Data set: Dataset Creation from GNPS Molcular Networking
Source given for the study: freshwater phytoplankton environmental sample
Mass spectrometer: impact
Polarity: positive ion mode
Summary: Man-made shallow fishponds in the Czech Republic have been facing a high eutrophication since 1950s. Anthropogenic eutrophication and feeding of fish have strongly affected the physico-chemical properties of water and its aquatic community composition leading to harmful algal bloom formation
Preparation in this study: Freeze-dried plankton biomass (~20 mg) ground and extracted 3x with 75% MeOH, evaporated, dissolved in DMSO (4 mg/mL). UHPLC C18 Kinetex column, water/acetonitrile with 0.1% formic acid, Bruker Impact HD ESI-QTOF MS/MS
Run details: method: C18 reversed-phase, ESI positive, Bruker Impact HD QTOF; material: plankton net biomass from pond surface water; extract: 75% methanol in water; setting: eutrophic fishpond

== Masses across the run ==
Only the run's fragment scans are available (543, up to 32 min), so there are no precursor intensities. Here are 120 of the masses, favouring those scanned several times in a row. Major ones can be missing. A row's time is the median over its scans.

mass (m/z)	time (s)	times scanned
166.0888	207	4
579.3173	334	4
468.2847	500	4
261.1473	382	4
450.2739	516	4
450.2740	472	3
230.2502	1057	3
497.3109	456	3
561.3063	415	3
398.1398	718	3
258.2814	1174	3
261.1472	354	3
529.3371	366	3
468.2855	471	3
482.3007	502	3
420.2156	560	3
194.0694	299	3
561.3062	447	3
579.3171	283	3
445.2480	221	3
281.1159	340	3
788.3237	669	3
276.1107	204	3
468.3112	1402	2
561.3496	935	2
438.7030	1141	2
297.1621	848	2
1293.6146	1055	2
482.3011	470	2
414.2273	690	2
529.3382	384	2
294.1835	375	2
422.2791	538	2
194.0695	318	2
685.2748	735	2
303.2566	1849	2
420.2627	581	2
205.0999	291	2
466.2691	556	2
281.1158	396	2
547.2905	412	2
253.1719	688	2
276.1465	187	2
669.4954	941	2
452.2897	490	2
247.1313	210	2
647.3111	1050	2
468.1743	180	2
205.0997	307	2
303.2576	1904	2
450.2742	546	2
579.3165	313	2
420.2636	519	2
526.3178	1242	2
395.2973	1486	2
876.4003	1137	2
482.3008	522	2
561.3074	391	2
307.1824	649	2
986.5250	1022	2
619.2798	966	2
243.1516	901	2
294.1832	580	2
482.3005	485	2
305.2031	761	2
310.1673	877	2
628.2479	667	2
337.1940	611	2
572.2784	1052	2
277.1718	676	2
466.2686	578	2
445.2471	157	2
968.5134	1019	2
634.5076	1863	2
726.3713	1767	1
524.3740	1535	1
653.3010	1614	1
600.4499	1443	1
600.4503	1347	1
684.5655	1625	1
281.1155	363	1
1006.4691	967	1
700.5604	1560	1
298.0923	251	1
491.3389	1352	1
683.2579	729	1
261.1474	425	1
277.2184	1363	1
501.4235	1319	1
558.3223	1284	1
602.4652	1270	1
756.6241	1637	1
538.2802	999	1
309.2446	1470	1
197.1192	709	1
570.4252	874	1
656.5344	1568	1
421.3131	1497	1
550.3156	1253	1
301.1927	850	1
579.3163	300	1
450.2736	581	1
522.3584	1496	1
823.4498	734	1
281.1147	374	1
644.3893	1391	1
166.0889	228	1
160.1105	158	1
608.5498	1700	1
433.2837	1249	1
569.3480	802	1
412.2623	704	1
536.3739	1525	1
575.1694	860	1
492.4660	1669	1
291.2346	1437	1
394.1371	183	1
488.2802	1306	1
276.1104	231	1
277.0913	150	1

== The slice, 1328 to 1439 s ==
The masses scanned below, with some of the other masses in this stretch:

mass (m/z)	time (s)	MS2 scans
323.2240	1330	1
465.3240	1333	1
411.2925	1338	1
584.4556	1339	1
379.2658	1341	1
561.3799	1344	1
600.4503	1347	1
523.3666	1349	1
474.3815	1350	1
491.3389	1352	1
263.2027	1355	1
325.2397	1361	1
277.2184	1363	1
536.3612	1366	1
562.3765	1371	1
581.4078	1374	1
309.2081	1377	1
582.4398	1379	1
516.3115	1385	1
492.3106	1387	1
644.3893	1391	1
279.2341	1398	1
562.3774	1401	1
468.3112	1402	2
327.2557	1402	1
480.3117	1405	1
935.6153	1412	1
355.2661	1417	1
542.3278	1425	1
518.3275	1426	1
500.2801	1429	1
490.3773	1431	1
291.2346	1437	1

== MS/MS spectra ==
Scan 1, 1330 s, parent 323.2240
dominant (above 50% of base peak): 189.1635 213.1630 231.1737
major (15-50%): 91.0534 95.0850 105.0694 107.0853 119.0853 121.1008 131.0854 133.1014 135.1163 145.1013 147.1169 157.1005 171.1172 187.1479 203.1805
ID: Ion formula C19H31O4+; adduct and structure open. (p = 1.00).
Peaks: 91.0534 C7H7+; 95.0850 C7H11+; 105.0694 C8H9+; 107.0853 C8H11+; 119.0853 C9H11+; 121.1008 C9H13+; 131.0854 C10H11+; 133.1014 C10H13+; 135.1163 C10H15+; 145.1013 C11H13+; 147.1169 C11H15+; 157.1005 C12H13+; 171.1172 C13H15+; 187.1479 C14H19+; 189.1635 C14H21+; 203.1805 C15H23+; 213.1630 C16H21+; 231.1737 C16H23O+ (C3H8O3 lost)

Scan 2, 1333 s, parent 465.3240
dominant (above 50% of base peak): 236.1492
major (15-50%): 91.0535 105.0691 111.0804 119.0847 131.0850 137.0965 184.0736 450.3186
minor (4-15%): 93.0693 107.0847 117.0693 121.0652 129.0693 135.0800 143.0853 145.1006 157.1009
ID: Small ions: 157.1009 C12H13+, 145.1006 C11H13+, 143.0853 C11H11+, 137.0965 C9H13O+, 131.0850 C10H11+, 129.0693 C10H9+, 121.0652 C8H9O+, 119.0847 C9H11+, 117.0693 C9H9+, 107.0847 C8H11+, 105.0691 C8H9+, 93.0693 C7H9+, 91.0535 C7H7+. Commonly read as 91.0535 (benzyl or tropylium), though other structures fit.

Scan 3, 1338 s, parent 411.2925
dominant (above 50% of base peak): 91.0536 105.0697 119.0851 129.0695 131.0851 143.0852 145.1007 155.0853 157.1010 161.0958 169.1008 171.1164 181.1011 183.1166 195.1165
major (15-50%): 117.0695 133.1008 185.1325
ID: Ion formula C27H39O3+; adduct and structure open. (p = 0.97).
Chance of each structure: C=C1C(=CC=C2CCCC3(C)C(C(C)CC#CC(C)(C)O)=CCC23)CC(O)CC1O as [M+H]+ 0.09; COC(OC)C(C)=CC=CC=C(C)C=CC=C(C)C=C=C1C(C)(C)CC(O)CC1(C)O as [M+H-H2O]+ 0.05; something else 0.86
Peaks: 91.0536 C7H7+; 105.0697 C8H9+; 117.0695 C9H9+; 119.0851 C9H11+; 129.0695 C10H9+; 131.0851 C10H11+; 133.1008 C10H13+; 143.0852 C11H11+; 145.1007 C11H13+; 155.0853 C12H11+; 157.1010 C12H13+; 161.0958 C11H13O+; 169.1008 C13H13+; 171.1164 C13H15+; 181.1011 C14H13+; 183.1166 C14H15+; 185.1325 C14H17+; 195.1165 C15H15+

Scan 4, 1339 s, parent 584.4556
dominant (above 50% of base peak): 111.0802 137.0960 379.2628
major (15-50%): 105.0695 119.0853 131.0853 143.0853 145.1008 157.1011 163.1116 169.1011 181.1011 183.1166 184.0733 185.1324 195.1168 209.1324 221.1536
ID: Tentative formulas, best first: C33H62NO7+, score 0.63. Under C33H62NO7+: assigned ions: 221.1536 C14H21O2+, 209.1324 C16H17+, 195.1168 C15H15+, 185.1324 C14H17+, 183.1166 C14H15+, 181.1011 C14H13+, 169.1011 C13H13+, 163.1116 C11H15O+, 157.1011 C12H13+, 145.1008 C11H13+, 143.0853 C11H11+, 137.0960 C9H13O+, 131.0853 C10H11+, 119.0853 C9H11+, 111.0802 C7H11O+, 105.0695 C8H9+.

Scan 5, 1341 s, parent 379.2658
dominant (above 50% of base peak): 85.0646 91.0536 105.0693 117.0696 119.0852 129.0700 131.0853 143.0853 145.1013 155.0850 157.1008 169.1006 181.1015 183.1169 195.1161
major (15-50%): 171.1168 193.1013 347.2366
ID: The ion is best explained as C26H35O2+.
Peaks: 85.0646 C5H9O+; 91.0536 C7H7+; 105.0693 C8H9+; 117.0696 C9H9+; 119.0852 C9H11+; 129.0700 C10H9+; 131.0853 C10H11+; 143.0853 C11H11+; 145.1013 C11H13+; 155.0850 C12H11+; 157.1008 C12H13+; 169.1006 C13H13+; 171.1168 C13H15+; 181.1015 C14H13+; 183.1169 C14H15+; 193.1013 C15H13+; 195.1161 C15H15+; 347.2366 C25H31O+ (CH4O lost)

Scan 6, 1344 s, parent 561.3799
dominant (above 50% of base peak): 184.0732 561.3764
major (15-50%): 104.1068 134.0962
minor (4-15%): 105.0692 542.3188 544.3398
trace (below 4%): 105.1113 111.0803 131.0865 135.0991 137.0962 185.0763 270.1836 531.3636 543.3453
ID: Small ions: 134.0962 C9H12N+, 105.0692 C8H9+, 104.1068 C5H14NO+. Commonly read as 104.1068 (choline), though other structures fit.

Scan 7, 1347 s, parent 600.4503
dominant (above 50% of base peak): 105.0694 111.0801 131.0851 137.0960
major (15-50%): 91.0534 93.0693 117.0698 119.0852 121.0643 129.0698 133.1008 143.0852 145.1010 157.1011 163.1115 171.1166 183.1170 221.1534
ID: Small ions: 171.1166 C13H15+, 157.1011 C12H13+, 145.1010 C11H13+, 143.0852 C11H11+, 133.1008 C10H13+, 131.0851 C10H11+, 129.0698 C10H9+, 119.0852 C9H11+, 117.0698 C9H9+, 105.0694 C8H9+, 93.0693 C7H9+, 91.0534 C7H7+. Commonly read as 91.0534 (benzyl or tropylium), though other structures fit. Tentative formulas, best first: C33H62NO8+, score 0.46.

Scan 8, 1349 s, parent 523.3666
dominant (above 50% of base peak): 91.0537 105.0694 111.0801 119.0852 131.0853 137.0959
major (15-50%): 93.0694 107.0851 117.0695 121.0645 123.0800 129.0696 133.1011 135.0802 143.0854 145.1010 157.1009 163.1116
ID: Tentative formulas, best first: C30H51O7+, score 0.60. Top candidate: [M+H]+ of C30H50O7. Under C30H51O7+: peaks explained: 163.1116 C11H15O+, 157.1009 C12H13+, 145.1010 C11H13+, 143.0854 C11H11+, 137.0959 C9H13O+, 135.0802 C9H11O+, 133.1011 C10H13+, 131.0853 C10H11+, 129.0696 C10H9+, 123.0800 C8H11O+, 121.0645 C8H9O+, 119.0852 C9H11+, 117.0695 C9H9+, 111.0801 C7H11O+, 107.0851 C8H11+, 105.0694 C8H9+, 93.0694 C7H9+, 91.0537 C7H7+. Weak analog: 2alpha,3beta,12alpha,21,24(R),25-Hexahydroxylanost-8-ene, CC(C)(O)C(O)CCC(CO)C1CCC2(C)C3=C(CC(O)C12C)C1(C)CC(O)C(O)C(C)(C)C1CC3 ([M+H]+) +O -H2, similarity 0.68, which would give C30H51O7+.

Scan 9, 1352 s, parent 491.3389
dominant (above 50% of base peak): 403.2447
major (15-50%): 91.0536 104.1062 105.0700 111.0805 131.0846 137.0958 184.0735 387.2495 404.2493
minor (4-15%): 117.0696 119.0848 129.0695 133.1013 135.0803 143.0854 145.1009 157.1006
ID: Small ions: 157.1006 C12H13+, 145.1009 C11H13+, 143.0854 C11H11+, 133.1013 C10H13+, 129.0695 C10H9+, 119.0848 C9H11+, 117.0696 C9H9+, 105.0700 C8H9+, 104.1062 C5H14NO+, 91.0536 C7H7+. Commonly read as 104.1062 (choline), 91.0536 (benzyl or tropylium), though other structures fit.

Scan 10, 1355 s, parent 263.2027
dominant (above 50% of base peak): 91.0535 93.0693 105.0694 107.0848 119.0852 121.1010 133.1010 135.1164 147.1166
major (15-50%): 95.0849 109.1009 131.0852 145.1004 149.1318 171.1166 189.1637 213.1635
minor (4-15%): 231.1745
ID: Ion formula C17H27O2+; adduct and structure open. (p = 1.00).
Peaks: 91.0535 C7H7+; 93.0693 C7H9+; 95.0849 C7H11+; 105.0694 C8H9+; 107.0848 C8H11+; 109.1009 C8H13+; 119.0852 C9H11+; 121.1010 C9H13+; 131.0852 C10H11+; 133.1010 C10H13+; 135.1164 C10H15+; 145.1004 C11H13+; 147.1166 C11H15+; 149.1318 C11H17+; 189.1637 C14H21+ (C3H6O2 lost); 213.1635 C16H21+; 231.1745 C16H23O+ (CH4O lost)

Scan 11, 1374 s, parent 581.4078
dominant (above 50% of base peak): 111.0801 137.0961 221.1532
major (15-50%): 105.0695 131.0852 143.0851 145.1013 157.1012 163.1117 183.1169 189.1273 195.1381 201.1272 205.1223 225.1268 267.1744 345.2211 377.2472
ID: Tentative composition C33H57O8+. (p = 0.75).
Peaks: 105.0695 C8H9+; 111.0801 C7H11O+; 131.0852 C10H11+; 137.0961 C9H13O+; 143.0851 C11H11+; 145.1013 C11H13+; 157.1012 C12H13+; 163.1117 C11H15O+; 183.1169 C14H15+; 189.1273 C13H17O+; 195.1381 C12H19O2+; 201.1272 C14H17O+; 205.1223 C13H17O2+; 221.1532 C14H21O2+; 225.1268 C16H17O+; 267.1744 C19H23O+

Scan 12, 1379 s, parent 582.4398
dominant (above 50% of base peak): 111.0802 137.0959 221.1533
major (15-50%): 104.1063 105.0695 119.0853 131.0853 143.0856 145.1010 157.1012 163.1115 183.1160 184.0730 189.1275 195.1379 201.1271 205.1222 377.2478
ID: Tentative formulas, best first: C33H60NO7+, score 0.62. Under C33H60NO7+: fragment formulas: 221.1533 C14H21O2+, 205.1222 C13H17O2+, 201.1271 C14H17O+, 195.1379 C12H19O2+, 189.1275 C13H17O+, 183.1160 C14H15+, 163.1115 C11H15O+, 157.1012 C12H13+, 145.1010 C11H13+, 143.0856 C11H11+, 137.0959 C9H13O+, 131.0853 C10H11+, 119.0853 C9H11+, 111.0802 C7H11O+, 105.0695 C8H9+, 104.1063 C5H14NO+.

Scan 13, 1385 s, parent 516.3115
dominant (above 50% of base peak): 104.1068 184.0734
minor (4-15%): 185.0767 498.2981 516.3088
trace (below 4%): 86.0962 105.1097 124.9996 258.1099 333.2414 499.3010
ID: LPC 18:4, C26H46NO7P, [M+H]+; lysophosphatidylcholine by its class-specific fragments.
Peaks: 104.1068 C5H14NO+; 184.0734 C5H15NO4P+; 498.2981 C26H45NO6P+ (H2O lost); 516.3088 C26H47NO7P+ (precursor)

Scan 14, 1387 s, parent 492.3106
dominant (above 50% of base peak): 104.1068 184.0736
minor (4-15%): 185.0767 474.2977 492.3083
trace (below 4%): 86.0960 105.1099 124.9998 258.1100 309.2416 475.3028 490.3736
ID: Lipid: LPC 16:2 (C24H46NO7P, [M+H]+).
Peaks: 104.1068 C5H14NO+; 184.0736 C5H15NO4P+; 474.2977 C24H45NO6P+ (H2O lost); 492.3083 C24H47NO7P+ (precursor)

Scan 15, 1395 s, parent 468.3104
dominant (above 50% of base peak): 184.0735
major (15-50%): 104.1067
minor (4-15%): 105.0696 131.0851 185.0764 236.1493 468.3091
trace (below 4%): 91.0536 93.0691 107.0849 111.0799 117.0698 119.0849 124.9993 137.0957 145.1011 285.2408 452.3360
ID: LPC 14:0, C22H46NO7P, [M+H]+; lysophosphatidylcholine by its class-specific fragments.
Peaks: 104.1067 C5H14NO+; 105.0696 C8H9+; 131.0851 C10H11+; 184.0735 C5H15NO4P+; 468.3091 C22H47NO7P+ (precursor)

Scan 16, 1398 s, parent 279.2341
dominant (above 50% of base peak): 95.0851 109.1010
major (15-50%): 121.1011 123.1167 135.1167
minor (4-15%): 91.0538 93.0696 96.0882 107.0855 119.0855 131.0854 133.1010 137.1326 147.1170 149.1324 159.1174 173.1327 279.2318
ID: [M+H]+ of C18H30O2. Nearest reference: FA 18:3; the fit is partial.
Peaks: 91.0538 C7H7+; 93.0696 C7H9+; 95.0851 C7H11+; 107.0855 C8H11+; 109.1010 C8H13+; 119.0855 C9H11+; 121.1011 C9H13+; 123.1167 C9H15+; 131.0854 C10H11+; 133.1010 C10H13+; 135.1167 C10H15+; 137.1326 C10H17+; 147.1170 C11H15+; 149.1324 C11H17+; 279.2318 C18H31O2+ (precursor)

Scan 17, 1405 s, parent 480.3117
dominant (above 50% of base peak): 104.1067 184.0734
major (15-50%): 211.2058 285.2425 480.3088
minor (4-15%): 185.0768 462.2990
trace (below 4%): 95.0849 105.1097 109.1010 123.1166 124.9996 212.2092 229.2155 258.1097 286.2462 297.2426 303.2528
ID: Lipid: LPC 15:1 (C23H46NO7P, [M+H]+).
Peaks: 104.1067 C5H14NO+; 184.0734 C5H15NO4P+; 211.2058 C14H27O+; 285.2425 C17H33O3+; 462.2990 C23H45NO6P+ (H2O lost); 480.3088 C23H47NO7P+ (precursor)

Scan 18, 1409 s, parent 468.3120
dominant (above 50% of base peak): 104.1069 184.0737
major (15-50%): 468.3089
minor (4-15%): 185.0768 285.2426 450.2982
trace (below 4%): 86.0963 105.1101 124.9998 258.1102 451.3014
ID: Fragments are those of a lysophosphatidylcholine. Mass fits LPC 14:0, C22H46NO7P, as [M+H]+.
Peaks: 104.1069 C5H14NO+; 184.0737 C5H15NO4P+; 285.2426 C17H33O3+; 450.2982 C22H45NO6P+ (H2O lost); 468.3089 C22H47NO7P+ (precursor)

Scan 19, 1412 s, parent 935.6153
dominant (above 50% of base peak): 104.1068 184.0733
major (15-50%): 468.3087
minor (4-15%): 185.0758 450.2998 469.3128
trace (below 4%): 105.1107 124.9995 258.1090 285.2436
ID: Ion formula C44H93N2O14P2+; adduct and structure open. (p = 0.98). Class: Glycerophospholipids.
Peaks: 104.1068 C5H14NO+; 184.0733 C5H15NO4P+

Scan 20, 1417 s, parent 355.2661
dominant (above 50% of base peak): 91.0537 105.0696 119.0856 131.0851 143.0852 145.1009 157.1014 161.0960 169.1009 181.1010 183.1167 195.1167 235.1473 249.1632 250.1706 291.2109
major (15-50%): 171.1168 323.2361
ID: Tentative composition C24H35O2+. (p = 0.55).
Peaks: 91.0537 C7H7+; 105.0696 C8H9+; 119.0856 C9H11+; 131.0851 C10H11+; 143.0852 C11H11+; 145.1009 C11H13+; 157.1014 C12H13+; 161.0960 C11H13O+; 169.1009 C13H13+; 171.1168 C13H15+; 181.1010 C14H13+; 183.1167 C14H15+; 195.1167 C15H15+; 250.1706 C19H22+•; 291.2109 C22H27+; 323.2361 C23H31O+ (CH4O lost)

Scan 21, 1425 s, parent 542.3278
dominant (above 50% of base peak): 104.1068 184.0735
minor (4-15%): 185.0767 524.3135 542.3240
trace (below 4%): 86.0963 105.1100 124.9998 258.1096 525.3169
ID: lysophosphatidylcholine; LPC 20:5; C28H48NO7P; [M+H]+.
Peaks: 104.1068 C5H14NO+; 184.0735 C5H15NO4P+; 524.3135 C28H47NO6P+ (H2O lost); 542.3240 C28H49NO7P+ (precursor)

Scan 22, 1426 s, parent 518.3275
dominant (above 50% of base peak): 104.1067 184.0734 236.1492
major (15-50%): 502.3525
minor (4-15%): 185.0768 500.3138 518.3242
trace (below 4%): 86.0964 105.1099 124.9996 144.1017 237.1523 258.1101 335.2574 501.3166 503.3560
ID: [M+H]+ of LPC 18:3, C26H48NO7P (rule-based lipid annotation).
Peaks: 104.1067 C5H14NO+; 184.0734 C5H15NO4P+; 500.3138 C26H47NO6P+ (H2O lost); 518.3242 C26H49NO7P+ (precursor)

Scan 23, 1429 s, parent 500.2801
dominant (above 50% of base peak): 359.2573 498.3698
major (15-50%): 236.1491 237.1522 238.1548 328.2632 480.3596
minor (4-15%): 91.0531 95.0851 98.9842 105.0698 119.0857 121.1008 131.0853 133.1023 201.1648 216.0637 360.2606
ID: [M+H]+ of LPE 20:5, C25H42NO7P (rule-based lipid annotation).
Peaks: 91.0531 C7H7+; 95.0851 C7H11+; 98.9842 H4O4P+; 105.0698 C8H9+; 119.0857 C9H11+; 121.1008 C9H13+; 131.0853 C10H11+; 201.1648 C15H21+; 216.0637 C5H15NO6P+; 237.1522 C17H19N+•; 238.1548 C14H22O3+•; 328.2632 C22H34NO+; 359.2573 C23H35O3+

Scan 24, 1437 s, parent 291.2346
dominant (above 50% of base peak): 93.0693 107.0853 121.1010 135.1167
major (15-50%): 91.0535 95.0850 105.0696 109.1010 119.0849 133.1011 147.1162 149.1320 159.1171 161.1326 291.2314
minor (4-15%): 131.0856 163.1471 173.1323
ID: Ion formula C19H31O2+; adduct and structure open. (p = 1.00). Class: Fatty Acyls.
Peaks: 91.0535 C7H7+; 93.0693 C7H9+; 95.0850 C7H11+; 105.0696 C8H9+; 107.0853 C8H11+; 109.1010 C8H13+; 119.0849 C9H11+; 121.1010 C9H13+; 131.0856 C10H11+; 133.1011 C10H13+; 135.1167 C10H15+; 147.1162 C11H15+; 149.1320 C11H17+; 159.1171 C12H15+; 161.1326 C12H17+; 163.1471 C12H19+; 173.1323 C13H17+; 291.2314 C19H31O2+ (precursor)

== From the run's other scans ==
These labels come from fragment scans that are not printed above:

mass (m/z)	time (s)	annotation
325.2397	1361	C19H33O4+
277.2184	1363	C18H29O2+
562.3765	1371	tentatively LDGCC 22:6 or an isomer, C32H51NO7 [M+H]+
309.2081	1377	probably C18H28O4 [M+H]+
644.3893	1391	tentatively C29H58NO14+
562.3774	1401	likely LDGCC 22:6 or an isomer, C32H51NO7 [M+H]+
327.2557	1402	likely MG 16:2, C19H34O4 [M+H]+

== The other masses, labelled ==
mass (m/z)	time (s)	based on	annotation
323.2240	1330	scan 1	C19H31O4+
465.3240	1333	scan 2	not assigned
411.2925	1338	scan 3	C27H39O3+
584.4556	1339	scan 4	not assigned
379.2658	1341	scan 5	C26H35O2+
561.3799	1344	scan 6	not assigned
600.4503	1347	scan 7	not assigned
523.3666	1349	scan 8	not assigned
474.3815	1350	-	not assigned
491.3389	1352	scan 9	not assigned
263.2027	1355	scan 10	C17H27O2+
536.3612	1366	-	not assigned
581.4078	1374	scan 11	tentatively C33H57O8+
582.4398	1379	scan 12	not assigned
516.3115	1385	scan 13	LPC 18:4, C26H46NO7P [M+H]+
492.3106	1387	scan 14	LPC 16:2, C24H46NO7P [M+H]+
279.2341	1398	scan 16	tentatively FA 18:3 or an isomer, C18H30O2 [M+H]+
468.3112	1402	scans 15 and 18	LPC 14:0, C22H46NO7P [M+H]+
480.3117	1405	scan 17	LPC 15:1, C23H46NO7P [M+H]+
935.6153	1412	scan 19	C44H93N2O14P2+
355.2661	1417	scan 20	tentatively C24H35O2+
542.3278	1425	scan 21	LPC 20:5, C28H48NO7P [M+H]+
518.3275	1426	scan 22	LPC 18:3, C26H48NO7P [M+H]+
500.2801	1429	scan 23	LPE 20:5, C25H42NO7P [M+H]+
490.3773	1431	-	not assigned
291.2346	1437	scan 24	C19H31O2+